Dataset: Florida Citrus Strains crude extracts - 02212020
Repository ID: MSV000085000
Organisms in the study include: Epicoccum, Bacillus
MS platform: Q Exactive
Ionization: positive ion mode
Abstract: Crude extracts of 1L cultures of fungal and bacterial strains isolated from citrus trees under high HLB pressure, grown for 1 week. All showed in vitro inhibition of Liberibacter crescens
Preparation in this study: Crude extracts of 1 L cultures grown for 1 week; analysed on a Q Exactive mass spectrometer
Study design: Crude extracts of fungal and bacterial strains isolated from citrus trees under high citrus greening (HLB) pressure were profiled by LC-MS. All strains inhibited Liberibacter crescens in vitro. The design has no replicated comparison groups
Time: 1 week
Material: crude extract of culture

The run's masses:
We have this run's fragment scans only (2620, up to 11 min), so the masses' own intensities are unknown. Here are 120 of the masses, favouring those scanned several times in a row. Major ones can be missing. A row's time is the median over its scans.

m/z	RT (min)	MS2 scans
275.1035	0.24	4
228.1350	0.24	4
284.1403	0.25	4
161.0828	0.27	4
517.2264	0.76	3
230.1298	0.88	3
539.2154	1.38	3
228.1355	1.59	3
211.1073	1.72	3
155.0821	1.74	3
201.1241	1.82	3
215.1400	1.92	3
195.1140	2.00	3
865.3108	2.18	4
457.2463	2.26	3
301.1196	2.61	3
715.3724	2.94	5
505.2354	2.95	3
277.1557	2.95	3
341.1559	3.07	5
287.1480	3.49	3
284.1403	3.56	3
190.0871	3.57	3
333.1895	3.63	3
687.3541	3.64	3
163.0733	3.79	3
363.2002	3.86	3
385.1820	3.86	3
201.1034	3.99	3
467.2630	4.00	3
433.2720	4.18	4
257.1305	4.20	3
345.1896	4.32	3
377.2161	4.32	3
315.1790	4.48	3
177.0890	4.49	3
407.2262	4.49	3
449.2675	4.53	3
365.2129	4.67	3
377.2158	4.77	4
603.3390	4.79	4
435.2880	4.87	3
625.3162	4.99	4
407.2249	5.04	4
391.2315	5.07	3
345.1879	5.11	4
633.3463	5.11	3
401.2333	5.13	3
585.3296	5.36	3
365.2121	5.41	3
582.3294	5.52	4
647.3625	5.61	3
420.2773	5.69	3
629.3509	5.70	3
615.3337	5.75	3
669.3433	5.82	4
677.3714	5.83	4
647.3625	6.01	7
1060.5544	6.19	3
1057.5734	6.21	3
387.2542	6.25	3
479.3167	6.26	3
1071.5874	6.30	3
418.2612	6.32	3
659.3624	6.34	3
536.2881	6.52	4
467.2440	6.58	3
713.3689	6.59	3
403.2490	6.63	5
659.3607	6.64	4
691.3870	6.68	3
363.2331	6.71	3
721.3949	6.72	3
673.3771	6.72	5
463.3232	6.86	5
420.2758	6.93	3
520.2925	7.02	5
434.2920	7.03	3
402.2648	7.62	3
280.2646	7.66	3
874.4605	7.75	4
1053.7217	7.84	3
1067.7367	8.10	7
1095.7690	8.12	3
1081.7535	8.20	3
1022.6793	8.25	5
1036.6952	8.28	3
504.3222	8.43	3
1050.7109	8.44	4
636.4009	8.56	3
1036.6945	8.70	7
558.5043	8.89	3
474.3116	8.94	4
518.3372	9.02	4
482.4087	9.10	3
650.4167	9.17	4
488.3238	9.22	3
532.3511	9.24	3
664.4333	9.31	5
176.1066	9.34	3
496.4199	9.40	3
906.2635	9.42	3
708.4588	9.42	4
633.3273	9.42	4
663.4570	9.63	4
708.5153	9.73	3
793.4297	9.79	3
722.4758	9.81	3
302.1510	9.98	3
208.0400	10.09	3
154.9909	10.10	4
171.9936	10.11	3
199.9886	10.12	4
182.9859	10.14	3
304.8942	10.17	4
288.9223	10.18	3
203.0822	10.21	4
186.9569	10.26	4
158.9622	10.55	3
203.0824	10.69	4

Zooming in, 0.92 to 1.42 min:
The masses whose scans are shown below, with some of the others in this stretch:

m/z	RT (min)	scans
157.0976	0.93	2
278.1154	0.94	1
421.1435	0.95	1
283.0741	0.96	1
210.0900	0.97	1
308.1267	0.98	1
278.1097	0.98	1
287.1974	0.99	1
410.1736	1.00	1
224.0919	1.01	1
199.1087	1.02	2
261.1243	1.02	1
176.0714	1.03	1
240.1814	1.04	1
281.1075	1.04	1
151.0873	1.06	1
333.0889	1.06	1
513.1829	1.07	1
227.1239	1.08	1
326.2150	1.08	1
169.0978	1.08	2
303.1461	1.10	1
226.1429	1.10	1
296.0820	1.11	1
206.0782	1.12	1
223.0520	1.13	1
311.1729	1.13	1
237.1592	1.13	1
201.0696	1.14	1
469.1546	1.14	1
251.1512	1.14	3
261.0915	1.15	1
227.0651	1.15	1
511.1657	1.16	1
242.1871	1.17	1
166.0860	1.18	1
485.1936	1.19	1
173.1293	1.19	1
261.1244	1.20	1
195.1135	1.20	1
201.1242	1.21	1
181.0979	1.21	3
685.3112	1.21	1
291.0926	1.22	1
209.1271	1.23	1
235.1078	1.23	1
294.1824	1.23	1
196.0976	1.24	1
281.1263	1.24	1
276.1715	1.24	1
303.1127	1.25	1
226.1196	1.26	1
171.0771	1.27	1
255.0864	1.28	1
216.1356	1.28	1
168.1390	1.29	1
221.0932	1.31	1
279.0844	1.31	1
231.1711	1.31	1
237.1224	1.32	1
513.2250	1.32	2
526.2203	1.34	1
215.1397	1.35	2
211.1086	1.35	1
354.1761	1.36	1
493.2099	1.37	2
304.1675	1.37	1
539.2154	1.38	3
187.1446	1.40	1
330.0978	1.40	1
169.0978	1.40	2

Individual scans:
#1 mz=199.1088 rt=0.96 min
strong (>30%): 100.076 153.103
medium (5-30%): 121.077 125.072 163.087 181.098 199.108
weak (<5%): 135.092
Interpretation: C9H15N2O3+; most likely C9H14N2O3 as [M+H]+. No structure assigned. (p = 0.90).
Ranked candidates for C9H14N2O3 [M+H]+:
  2-Methyl-3-(2',3',4'-trihydroxybutyl)pyrazine, Cc1nccnc1CC(O)C(O)CO 0.10
  4-(6-methylpyrazin-2-yl)butane-1,2,3-triol, Cc1cncc(CC(O)C(O)CO)n1 0.08
  something else 0.82
Fragment ions:
  100.076 C5H10NO+ (loss of C4H5NO2)
  121.077 C7H9N2+ (loss of C2H6O3)
  125.072 C6H9N2O+ (loss of C3H6O2)
  153.103 C8H13N2O+ (loss of CH2O2)
  163.087 C9H11N2O+ (loss of 2 H2O)
  181.098 C9H13N2O2+ (loss of H2O)
  199.108 C9H15N2O3+ precursor

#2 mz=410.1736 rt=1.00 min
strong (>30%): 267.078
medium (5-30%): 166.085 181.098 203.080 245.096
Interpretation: Ranked ion formulas (unconfirmed): C22H24N3O5+ 0.19.

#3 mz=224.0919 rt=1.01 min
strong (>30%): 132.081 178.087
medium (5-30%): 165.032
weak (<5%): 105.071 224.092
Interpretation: Tentatively 2-(carboxymethylamino)-3-phenylpropanoic acid, O=C(O)CNC(Cc1ccccc1)C(=O)O (C11H13NO4, [M+H]+). (p = 0.52). Likely class: Carboxylic acids and derivatives.
Ranked candidates for C11H13NO4 [M+H]+:
  2-(carboxymethylamino)-3-phenylpropanoic acid, O=C(O)CNC(Cc1ccccc1)C(=O)O 0.52
  something else 0.48
Fragment ions:
  132.081 C9H10N+ (loss of C2H4O4)
  178.087 C10H12NO2+ (loss of CH2O2)
  224.092 C11H14NO4+ precursor

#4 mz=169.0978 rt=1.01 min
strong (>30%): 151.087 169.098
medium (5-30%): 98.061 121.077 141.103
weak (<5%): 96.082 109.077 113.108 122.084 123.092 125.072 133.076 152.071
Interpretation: The ion is C8H13N2O2+. (p = 1.00).
Fragment ions:
  96.082 C6H10N+ (loss of C2H3NO2)
  98.061 C5H8NO+ (loss of C3H5NO)
  109.077 C6H9N2+ (loss of C2H4O2)
  121.077 C7H9N2+ (loss of CH4O2)
  125.072 C6H9N2O+ (loss of C2H4O)
  133.076 C8H9N2+ (loss of 2 H2O)
  141.103 C7H13N2O+ (loss of CO)
  151.087 C8H11N2O+ (loss of H2O)
  169.098 C8H13N2O2+ precursor

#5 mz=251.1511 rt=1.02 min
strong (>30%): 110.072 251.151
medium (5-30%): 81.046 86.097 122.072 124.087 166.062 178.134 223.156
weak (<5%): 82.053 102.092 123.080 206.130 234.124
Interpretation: Best ion formula, uncertain: C12H19N4O2+. (p = 0.51).
Fragment ions:
  81.046 C4H5N2+ (loss of C8H14N2O2)
  86.097 C5H12N+ (loss of C7H7N3O2)
  102.092 C5H12NO+ (loss of C7H7N3O)
  110.072 C5H8N3+ (loss of C7H11NO2)
  122.072 C6H8N3+ (loss of C6H11NO2)
  123.080 C6H9N3+•
  124.087 C6H10N3+ (loss of C6H9NO2)
  166.062 C7H8N3O2+ (loss of C5H11N)
  178.134 C10H16N3+ (loss of C2H3NO2)
  206.130 C11H16N3O+ (loss of CH3NO)
  223.156 C11H19N4O+ (loss of CO)
  234.124 C12H16N3O2+ (loss of NH3)
  251.151 C12H19N4O2+ precursor

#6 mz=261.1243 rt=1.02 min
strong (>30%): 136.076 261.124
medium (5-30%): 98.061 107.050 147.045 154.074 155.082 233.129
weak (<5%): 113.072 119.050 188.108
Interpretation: Tentative: cyclo(tyrosyl-prolyl) (C14H16N2O3, [M+H]+), O=C1NC(Cc2ccc(O)cc2)C(=O)N2CCCC12, or a close isomer.
Fragment ions:
  98.061 C5H8NO+ (loss of C9H9NO2)
  107.050 C7H7O+ (loss of C7H10N2O2)
  113.072 C5H9N2O+ (loss of C9H8O2)
  119.050 C8H7O+ (loss of C6H10N2O2)
  136.076 C8H10NO+ (loss of C6H7NO2)
  147.045 C9H7O2+ (loss of C5H10N2O)
  155.082 C7H11N2O2+ (loss of C7H6O)
  188.108 C12H14NO+ (loss of C2H3NO2)
  233.129 C13H17N2O2+ (loss of CO)
  261.124 C14H17N2O3+ precursor

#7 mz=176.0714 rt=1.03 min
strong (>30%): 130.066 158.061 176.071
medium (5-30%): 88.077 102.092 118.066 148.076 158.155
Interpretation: C10H10NO2+; most likely C10H9NO2 as [M+H]+. No structure assigned. (p = 0.92).
Fragment ions:
  118.066 C8H8N+ (loss of C2H2O2)
  130.066 C9H8N+ (loss of CH2O2)
  148.076 C9H10NO+ (loss of CO)
  158.061 C10H8NO+ (loss of H2O)
  176.071 C10H10NO2+ precursor

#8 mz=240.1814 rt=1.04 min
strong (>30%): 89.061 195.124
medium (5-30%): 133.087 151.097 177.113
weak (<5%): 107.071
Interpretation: [M+NH4]+ of C10H22O5, probably 3,6,9,12-Tetraoxatetradecan-1-ol, CCOCCOCCOCCOCCO. (p = 0.73).
Ranked candidates for C10H22O5 [M+NH4]+:
  3,6,9,12-Tetraoxatetradecan-1-ol, CCOCCOCCOCCOCCO 0.73
  something else 0.27
Fragment ions:
  89.061 C4H9O2+
  107.071 C4H11O3+ (loss of C6H15NO2)
  151.097 C6H15O4+ (loss of C4H11NO)
  177.113 C8H17O4+
  195.124 C8H19O5+ (loss of C2H7N)

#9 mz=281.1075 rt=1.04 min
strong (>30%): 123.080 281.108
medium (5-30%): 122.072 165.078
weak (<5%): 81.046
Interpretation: Tentatively Cc1ncc(Cn2c(C)c(CCO)sc2=O)c(N)n1 (C12H16N4O2S, [M+H]+). (p = 0.66).
Ranked candidates for C12H16N4O2S [M+H]+:
  Cc1ncc(Cn2c(C)c(CCO)sc2=O)c(N)n1 0.66
  something else 0.34
Fragment ions:
  81.046 C4H5N2+
  122.072 C6H8N3+ (loss of C6H9NO2S)
  123.080 C6H9N3+•
  165.078 C7H9N4O+ (loss of C5H8OS)
  281.108 C12H17N4O2S+ precursor

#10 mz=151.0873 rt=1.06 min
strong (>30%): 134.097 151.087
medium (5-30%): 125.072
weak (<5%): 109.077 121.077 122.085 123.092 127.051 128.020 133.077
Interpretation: C8H11N2O+; most likely C8H10N2O as [M+H]+. No structure assigned.

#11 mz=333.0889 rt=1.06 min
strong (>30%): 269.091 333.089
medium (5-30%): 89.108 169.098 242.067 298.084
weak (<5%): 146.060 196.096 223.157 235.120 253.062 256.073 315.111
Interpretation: Small ions: 89.108 C4H13N2+.

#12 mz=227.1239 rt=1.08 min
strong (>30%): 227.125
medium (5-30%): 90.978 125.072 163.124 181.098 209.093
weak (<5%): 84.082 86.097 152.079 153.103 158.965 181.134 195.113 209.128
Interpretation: Small ions: 153.103 C8H13N2O+, 86.097 C5H12N+, 84.082 C5H10N+.

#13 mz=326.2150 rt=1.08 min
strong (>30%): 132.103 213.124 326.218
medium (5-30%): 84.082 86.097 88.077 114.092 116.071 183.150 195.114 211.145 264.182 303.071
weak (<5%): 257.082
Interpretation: Small ions: 132.103 C6H14NO2+, 116.071 C5H10NO2+, 114.092 C6H12NO+, 86.097 C5H12N+, 84.082 C5H10N+.

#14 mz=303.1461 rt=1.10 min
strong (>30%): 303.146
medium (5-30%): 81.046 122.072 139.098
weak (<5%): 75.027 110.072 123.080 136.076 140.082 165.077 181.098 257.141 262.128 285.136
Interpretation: Best formula C15H18N4O3 as [M+H]+; not identified further.
Fragment ions:
  81.046 C4H5N2+
  110.072 C5H8N3+ (loss of C10H11NO3)
  122.072 C6H8N3+ (loss of C9H11NO3)
  136.076 C8H10NO+ (loss of C7H9N3O2)
  139.098 C6H11N4+ (loss of C9H8O3)
  140.082 C6H10N3O+ (loss of C9H9NO2)
  165.077 C7H9N4O+ (loss of C8H10O2)
  181.098 C9H13N2O2+ (loss of C6H6N2O)
  257.141 C14H17N4O+ (loss of CH2O2)
  303.146 C15H19N4O3+ precursor

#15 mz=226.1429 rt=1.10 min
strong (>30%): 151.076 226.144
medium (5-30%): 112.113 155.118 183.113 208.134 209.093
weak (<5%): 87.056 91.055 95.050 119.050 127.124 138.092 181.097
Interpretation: Small ions: 155.118 C8H15N2O+, 138.092 C8H12NO+, 112.113 C7H14N+, 95.050 C6H7O+, 91.055 C7H7+.

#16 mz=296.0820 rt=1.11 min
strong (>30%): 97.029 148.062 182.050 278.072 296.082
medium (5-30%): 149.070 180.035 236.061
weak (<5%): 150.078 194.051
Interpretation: Best ion formula, uncertain: C11H14N5O3S+. (p = 0.89).
Fragment ions:
  97.029 C5H5O2+ (loss of C6H9N5OS)
  148.062 C6H6N5+ (loss of C5H8O3S)
  149.070 C6H7N5+•
  150.078 C6H8N5+ (loss of C5H6O3S)
  180.035 C6H6N5S+ (loss of C5H8O3)
  182.050 C6H8N5S+ (loss of C5H6O3)
  236.061 C9H10N5OS+ (loss of C2H4O2)
  278.072 C11H12N5O2S+ (loss of H2O)
  296.082 C11H14N5O3S+ precursor

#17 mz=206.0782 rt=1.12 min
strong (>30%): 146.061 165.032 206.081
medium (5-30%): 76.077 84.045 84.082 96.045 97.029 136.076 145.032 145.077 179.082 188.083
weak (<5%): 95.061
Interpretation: Small ions: 136.076 C8H10NO+, 97.029 C5H5O2+, 96.045 C5H6NO+, 84.082 C5H10N+, 84.045 C4H6NO+, 76.077 C3H10NO+.

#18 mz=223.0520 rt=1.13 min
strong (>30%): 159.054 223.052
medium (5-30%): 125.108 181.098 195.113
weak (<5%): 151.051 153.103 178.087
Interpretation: C8H12N2NaO2S+; most likely C8H12N2O2S as [M+Na]+. No structure assigned. (p = 0.88).
Ranked candidates for C8H12N2O2S [M+Na]+:
  C[S+]([O-])CCNC(=O)c1ccc[nH]1 (in silico) 0.18
  something else 0.82
Fragment ions:
  151.051 C7H7N2O2+
  159.054 C7H8N2NaO+ (loss of CH4OS)
  223.052 C8H12N2NaO2S+ precursor

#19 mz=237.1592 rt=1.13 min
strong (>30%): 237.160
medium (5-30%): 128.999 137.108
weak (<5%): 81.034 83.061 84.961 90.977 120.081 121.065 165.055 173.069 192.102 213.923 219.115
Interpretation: Neutral losses: C2H7N to 192.102. Small ions: 137.108 C8H13N2+, 121.065 C8H9O+, 120.081 C8H10N+, 83.061 C4H7N2+, 81.034 C5H5O+.

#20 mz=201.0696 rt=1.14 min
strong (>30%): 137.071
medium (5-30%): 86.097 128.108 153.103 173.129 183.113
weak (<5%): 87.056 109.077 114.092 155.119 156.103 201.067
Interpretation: Appears at about the same time as scan 18, and together they fit one molecule, C8H12N2O2S, as [M+Na]+ there and [M+H]+ here. So this ion is probably C8H13N2O2S+.
Fragment ions:
  86.097 C5H12N+ (loss of C3HNO2S)
  137.071 C7H9N2O+ (loss of CH4OS)
  153.103 C8H13N2O+ (loss of OS)

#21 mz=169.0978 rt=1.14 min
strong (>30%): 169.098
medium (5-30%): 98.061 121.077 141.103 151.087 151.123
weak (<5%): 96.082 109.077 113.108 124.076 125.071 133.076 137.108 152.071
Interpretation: The ion is C8H13N2O2+. (p = 0.99).
Ranked candidates for C8H12N2O2 [M+H]+:
  Cyclo(-Ala-Pro), CC1N=C(O)C2CCCN2C1=O 0.15
  something else 0.85
Fragment ions:
  96.082 C6H10N+ (loss of C2H3NO2)
  98.061 C5H8NO+ (loss of C3H5NO)
  109.077 C6H9N2+ (loss of C2H4O2)
  121.077 C7H9N2+ (loss of CH4O2)
  125.071 C6H9N2O+ (loss of C2H4O)
  133.076 C8H9N2+ (loss of 2 H2O)
  141.103 C7H13N2O+ (loss of CO)
  151.087 C8H11N2O+ (loss of H2O)
  152.071 C8H10NO2+ (loss of NH3)
  169.098 C8H13N2O2+ precursor

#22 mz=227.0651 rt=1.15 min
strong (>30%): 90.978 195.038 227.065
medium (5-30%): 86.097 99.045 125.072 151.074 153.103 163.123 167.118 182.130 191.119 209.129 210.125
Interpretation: Neutral losses: CH4O to 195.038. Small ions: 125.072 C6H9N2O+, 99.045 C5H7O2+.

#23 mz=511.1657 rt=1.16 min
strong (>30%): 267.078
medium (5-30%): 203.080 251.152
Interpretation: Best ion formula, uncertain: C20H32N4NaO6S2+. (p = 0.88). Likely class: Carboxylic acids and derivatives.
Fragment ions:
  203.080 C9H12N2NaO2+

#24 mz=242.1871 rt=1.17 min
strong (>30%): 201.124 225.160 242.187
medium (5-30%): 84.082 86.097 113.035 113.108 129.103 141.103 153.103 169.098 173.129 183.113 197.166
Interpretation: C12H24N3O2+; most likely C12H23N3O2 as [M+H]+. No structure assigned. (p = 0.72).
Ranked candidates for C12H23N3O2 [M+H]+:
  3-(4-aminobutyl)-6-(2-methylpropyl)piperazine-2,5-dione, CC(C)CC1NC(=O)C(CCCCN)NC1=O 0.40
  3-(4-aminobutyl)-6-[(2S)-butan-2-yl]piperazine-2,5-dione, CCC(C)C1NC(=O)C(CCCCN)NC1=O (in silico) 0.10
  something else 0.50
Fragment ions:
  84.082 C5H10N+ (loss of C7H14N2O2)
  86.097 C5H12N+ (loss of C7H12N2O2)
  113.035 C4H5N2O2+ (loss of C8H19N)
  113.108 C6H13N2+ (loss of C6H11NO2)
  129.103 C6H13N2O+ (loss of C6H11NO)
  141.103 C7H13N2O+ (loss of C5H11NO)
  153.103 C8H13N2O+ (loss of C4H11NO)
  169.098 C8H13N2O2+ (loss of C4H11N)
  173.129 C8H17N2O2+ (loss of C4H7N)
  183.113 C9H15N2O2+ (loss of C3H9N)
  197.166 C11H21N2O+ (loss of CH3NO)
  225.160 C12H21N2O2+ (loss of NH3)
  242.187 C12H24N3O2+ precursor

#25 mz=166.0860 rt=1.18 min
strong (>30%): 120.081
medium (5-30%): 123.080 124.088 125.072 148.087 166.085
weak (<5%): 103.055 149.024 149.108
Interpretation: [M+H]+ of C9H11NO2, probably Phenylalanine, NC(Cc1ccccc1)C(=O)O. (p = 0.89). Likely class: Carboxylic acids and derivatives.
Ranked candidates for C9H11NO2 [M+H]+:
  Phenylalanine, NC(Cc1ccccc1)C(=O)O 0.89
  something else 0.11
Fragment ions:
  103.055 C8H7+ (loss of CH5NO2)
  120.081 C8H10N+ phenylalanine immonium
  166.085 C9H12NO2+ precursor

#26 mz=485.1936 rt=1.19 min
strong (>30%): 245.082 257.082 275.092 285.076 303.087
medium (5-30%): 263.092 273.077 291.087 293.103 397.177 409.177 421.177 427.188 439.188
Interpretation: Ranked ion formulas (unconfirmed): C25H29N2O8+ 0.89. If C25H29N2O8+: assigned ions: 439.188 C24H27N2O6+, 427.188 C23H27N2O6+, 421.177 C24H25N2O5+, 409.177 C23H25N2O5+, 397.177 C22H25N2O5+, 303.087 C16H15O6+, 293.103 C15H17O6+, 291.087 C15H15O6+, 285.076 C16H13O5+, 275.092 C15H15O5+, 273.077 C15H13O5+, 263.092 C14H15O5+, 257.082 C15H13O4+, 245.082 C14H13O4+. Neutral losses: CH2O2 to 439.188.

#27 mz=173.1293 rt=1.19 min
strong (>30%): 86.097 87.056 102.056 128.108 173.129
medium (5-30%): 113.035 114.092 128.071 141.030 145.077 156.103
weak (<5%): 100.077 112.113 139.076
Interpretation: C8H17N2O2+; most likely C8H16N2O2 as [M+H]+. No structure assigned. (p = 0.85).
Fragment ions:
  86.097 C5H12N+ (loss of C3H5NO2)
  87.056 C3H7N2O+ (loss of C5H10O)
  100.077 C5H10NO+ (loss of C3H7NO)
  102.056 C4H8NO2+ (loss of C4H9N)
  112.113 C7H14N+ (loss of CH3NO2)
  114.092 C6H12NO+ (loss of C2H5NO)
  128.071 C6H10NO2+ (loss of C2H7N)
  128.108 C7H14NO+ (loss of CH3NO)
  156.103 C8H14NO2+ (loss of NH3)
  173.129 C8H17N2O2+ precursor

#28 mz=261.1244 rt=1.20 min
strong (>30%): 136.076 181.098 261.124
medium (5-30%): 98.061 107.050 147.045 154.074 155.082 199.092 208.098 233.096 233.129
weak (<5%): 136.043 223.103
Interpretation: [M+H]+ of C14H16N2O3: cyclo(tyrosyl-prolyl), O=C1NC(Cc2ccc(O)cc2)C(=O)N2CCCC12, or an isomer much like it. (p = 0.99). Likely class: Carboxylic acids and derivatives.
Ranked candidates for C14H16N2O3 [M+H]+:
  cyclo(tyrosyl-prolyl), O=C1NC(Cc2ccc(O)cc2)C(=O)N2CCCC12 0.32
  O=C1NC2CCCN(C2=O)C1Cc1ccc(O)cc1 0.05
  something else 0.63
Fragment ions:
  98.061 C5H8NO+ (loss of C9H9NO2)
  107.050 C7H7O+ (loss of C7H10N2O2)
  136.076 C8H10NO+ (loss of C6H7NO2)
  147.045 C9H7O2+ (loss of C5H10N2O)
  155.082 C7H11N2O2+ (loss of C7H6O)
  181.098 C9H13N2O2+ (loss of C5H4O)
  208.098 C11H14NO3+ (loss of C3H3N)
  233.129 C13H17N2O2+ (loss of CO)
  261.124 C14H17N2O3+ precursor

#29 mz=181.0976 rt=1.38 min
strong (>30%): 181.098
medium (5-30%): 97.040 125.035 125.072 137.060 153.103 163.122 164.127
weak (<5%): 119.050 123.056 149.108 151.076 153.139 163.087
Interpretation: Best ion formula, uncertain: C9H13N2O2+. (p = 0.68).
Fragment ions:
  97.040 C4H5N2O+ (loss of C5H8O)
  119.050 C8H7O+ (loss of CH6N2O)
  123.056 C6H7N2O+ (loss of C3H6O)
  125.035 C5H5N2O2+ (loss of C4H8)
  125.072 C6H9N2O+ (loss of C3H4O)
  137.060 C8H9O2+ (loss of CH4N2)
  153.103 C8H13N2O+ (loss of CO)
  163.087 C9H11N2O+ (loss of H2O)
  181.098 C9H13N2O2+ precursor

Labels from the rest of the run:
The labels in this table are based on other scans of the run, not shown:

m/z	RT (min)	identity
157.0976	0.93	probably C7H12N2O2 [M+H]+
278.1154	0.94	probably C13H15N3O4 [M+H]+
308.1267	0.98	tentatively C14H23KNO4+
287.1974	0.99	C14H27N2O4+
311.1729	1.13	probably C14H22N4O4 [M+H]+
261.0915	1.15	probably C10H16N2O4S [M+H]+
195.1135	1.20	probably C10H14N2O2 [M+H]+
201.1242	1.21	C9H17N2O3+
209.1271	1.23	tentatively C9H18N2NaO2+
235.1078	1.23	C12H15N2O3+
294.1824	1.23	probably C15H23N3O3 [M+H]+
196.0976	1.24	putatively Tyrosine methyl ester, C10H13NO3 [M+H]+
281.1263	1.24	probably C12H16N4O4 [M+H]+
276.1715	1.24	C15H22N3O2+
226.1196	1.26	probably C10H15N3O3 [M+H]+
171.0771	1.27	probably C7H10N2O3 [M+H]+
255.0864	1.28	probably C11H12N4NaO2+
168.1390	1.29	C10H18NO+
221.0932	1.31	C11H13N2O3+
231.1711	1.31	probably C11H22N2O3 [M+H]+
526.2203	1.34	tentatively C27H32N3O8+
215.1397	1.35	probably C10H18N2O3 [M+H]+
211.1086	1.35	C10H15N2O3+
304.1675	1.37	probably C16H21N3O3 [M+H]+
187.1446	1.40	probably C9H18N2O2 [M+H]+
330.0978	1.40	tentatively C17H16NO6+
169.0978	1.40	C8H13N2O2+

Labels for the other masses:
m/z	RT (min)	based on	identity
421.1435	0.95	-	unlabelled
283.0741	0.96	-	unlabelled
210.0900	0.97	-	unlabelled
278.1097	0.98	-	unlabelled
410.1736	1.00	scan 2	unlabelled
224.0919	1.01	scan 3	tentatively 2-(carboxymethylamino)-3-phenylpropanoic acid, C11H13NO4 [M+H]+
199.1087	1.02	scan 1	probably C9H14N2O3 [M+H]+
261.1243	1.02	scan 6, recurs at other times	tentatively cyclo(tyrosyl-prolyl) or an isomer, C14H16N2O3 [M+H]+ (perhaps background, or a peak's tail)
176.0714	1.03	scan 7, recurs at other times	probably C10H9NO2 [M+H]+ (perhaps background, or a peak's tail)
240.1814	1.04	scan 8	likely 3,6,9,12-Tetraoxatetradecan-1-ol, C10H22O5 [M+NH4]+, usually a lab contaminant
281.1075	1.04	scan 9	tentatively Cc1ncc(Cn2c(C)c(CCO)sc2=O)c(N)n1, C12H16N4O2S [M+H]+
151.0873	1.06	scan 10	probably C8H10N2O [M+H]+
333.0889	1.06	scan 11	unlabelled
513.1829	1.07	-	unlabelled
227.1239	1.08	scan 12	unlabelled
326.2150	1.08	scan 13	unlabelled
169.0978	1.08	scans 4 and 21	C8H13N2O2+
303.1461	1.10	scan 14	probably C15H18N4O3 [M+H]+
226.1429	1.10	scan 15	unlabelled
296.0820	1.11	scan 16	tentatively C11H14N5O3S+
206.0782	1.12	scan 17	unlabelled
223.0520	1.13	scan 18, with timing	probably [M+Na]+ of the molecule that gives 201.0696 (C8H12N2O2S)
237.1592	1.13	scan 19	unlabelled
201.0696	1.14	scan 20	probably C8H12N2O2S [M+H]+
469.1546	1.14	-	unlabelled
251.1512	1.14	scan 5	tentatively C12H19N4O2+
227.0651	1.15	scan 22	unlabelled
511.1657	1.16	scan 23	tentatively C20H32N4NaO6S2+
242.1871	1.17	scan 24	probably C12H23N3O2 [M+H]+
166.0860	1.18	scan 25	likely Phenylalanine, C9H11NO2 [M+H]+
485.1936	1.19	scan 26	unlabelled
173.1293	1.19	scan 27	probably C8H16N2O2 [M+H]+
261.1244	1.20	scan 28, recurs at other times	cyclo(tyrosyl-prolyl) or an isomer, C14H16N2O3 [M+H]+ (perhaps background, or a peak's tail)
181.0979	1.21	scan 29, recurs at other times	tentatively C9H13N2O2+ (perhaps background, or a peak's tail)
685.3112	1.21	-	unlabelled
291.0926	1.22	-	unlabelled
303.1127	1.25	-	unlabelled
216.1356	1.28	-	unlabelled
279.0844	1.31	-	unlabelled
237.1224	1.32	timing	probably [M+Na]+ of the molecule that gives 215.1397 (C10H18N2O3)
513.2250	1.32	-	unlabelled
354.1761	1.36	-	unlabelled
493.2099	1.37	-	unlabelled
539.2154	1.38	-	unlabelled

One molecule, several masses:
- At 1.14 min, 2 masses probably come from one molecule, C8H12N2O2S: 201.0696 [M+H]+ and 223.0520 [M+Na]+.
- At 1.35 min, 2 masses probably come from one molecule, C10H18N2O3: 215.1397 [M+H]+ and 237.1224 [M+Na]+.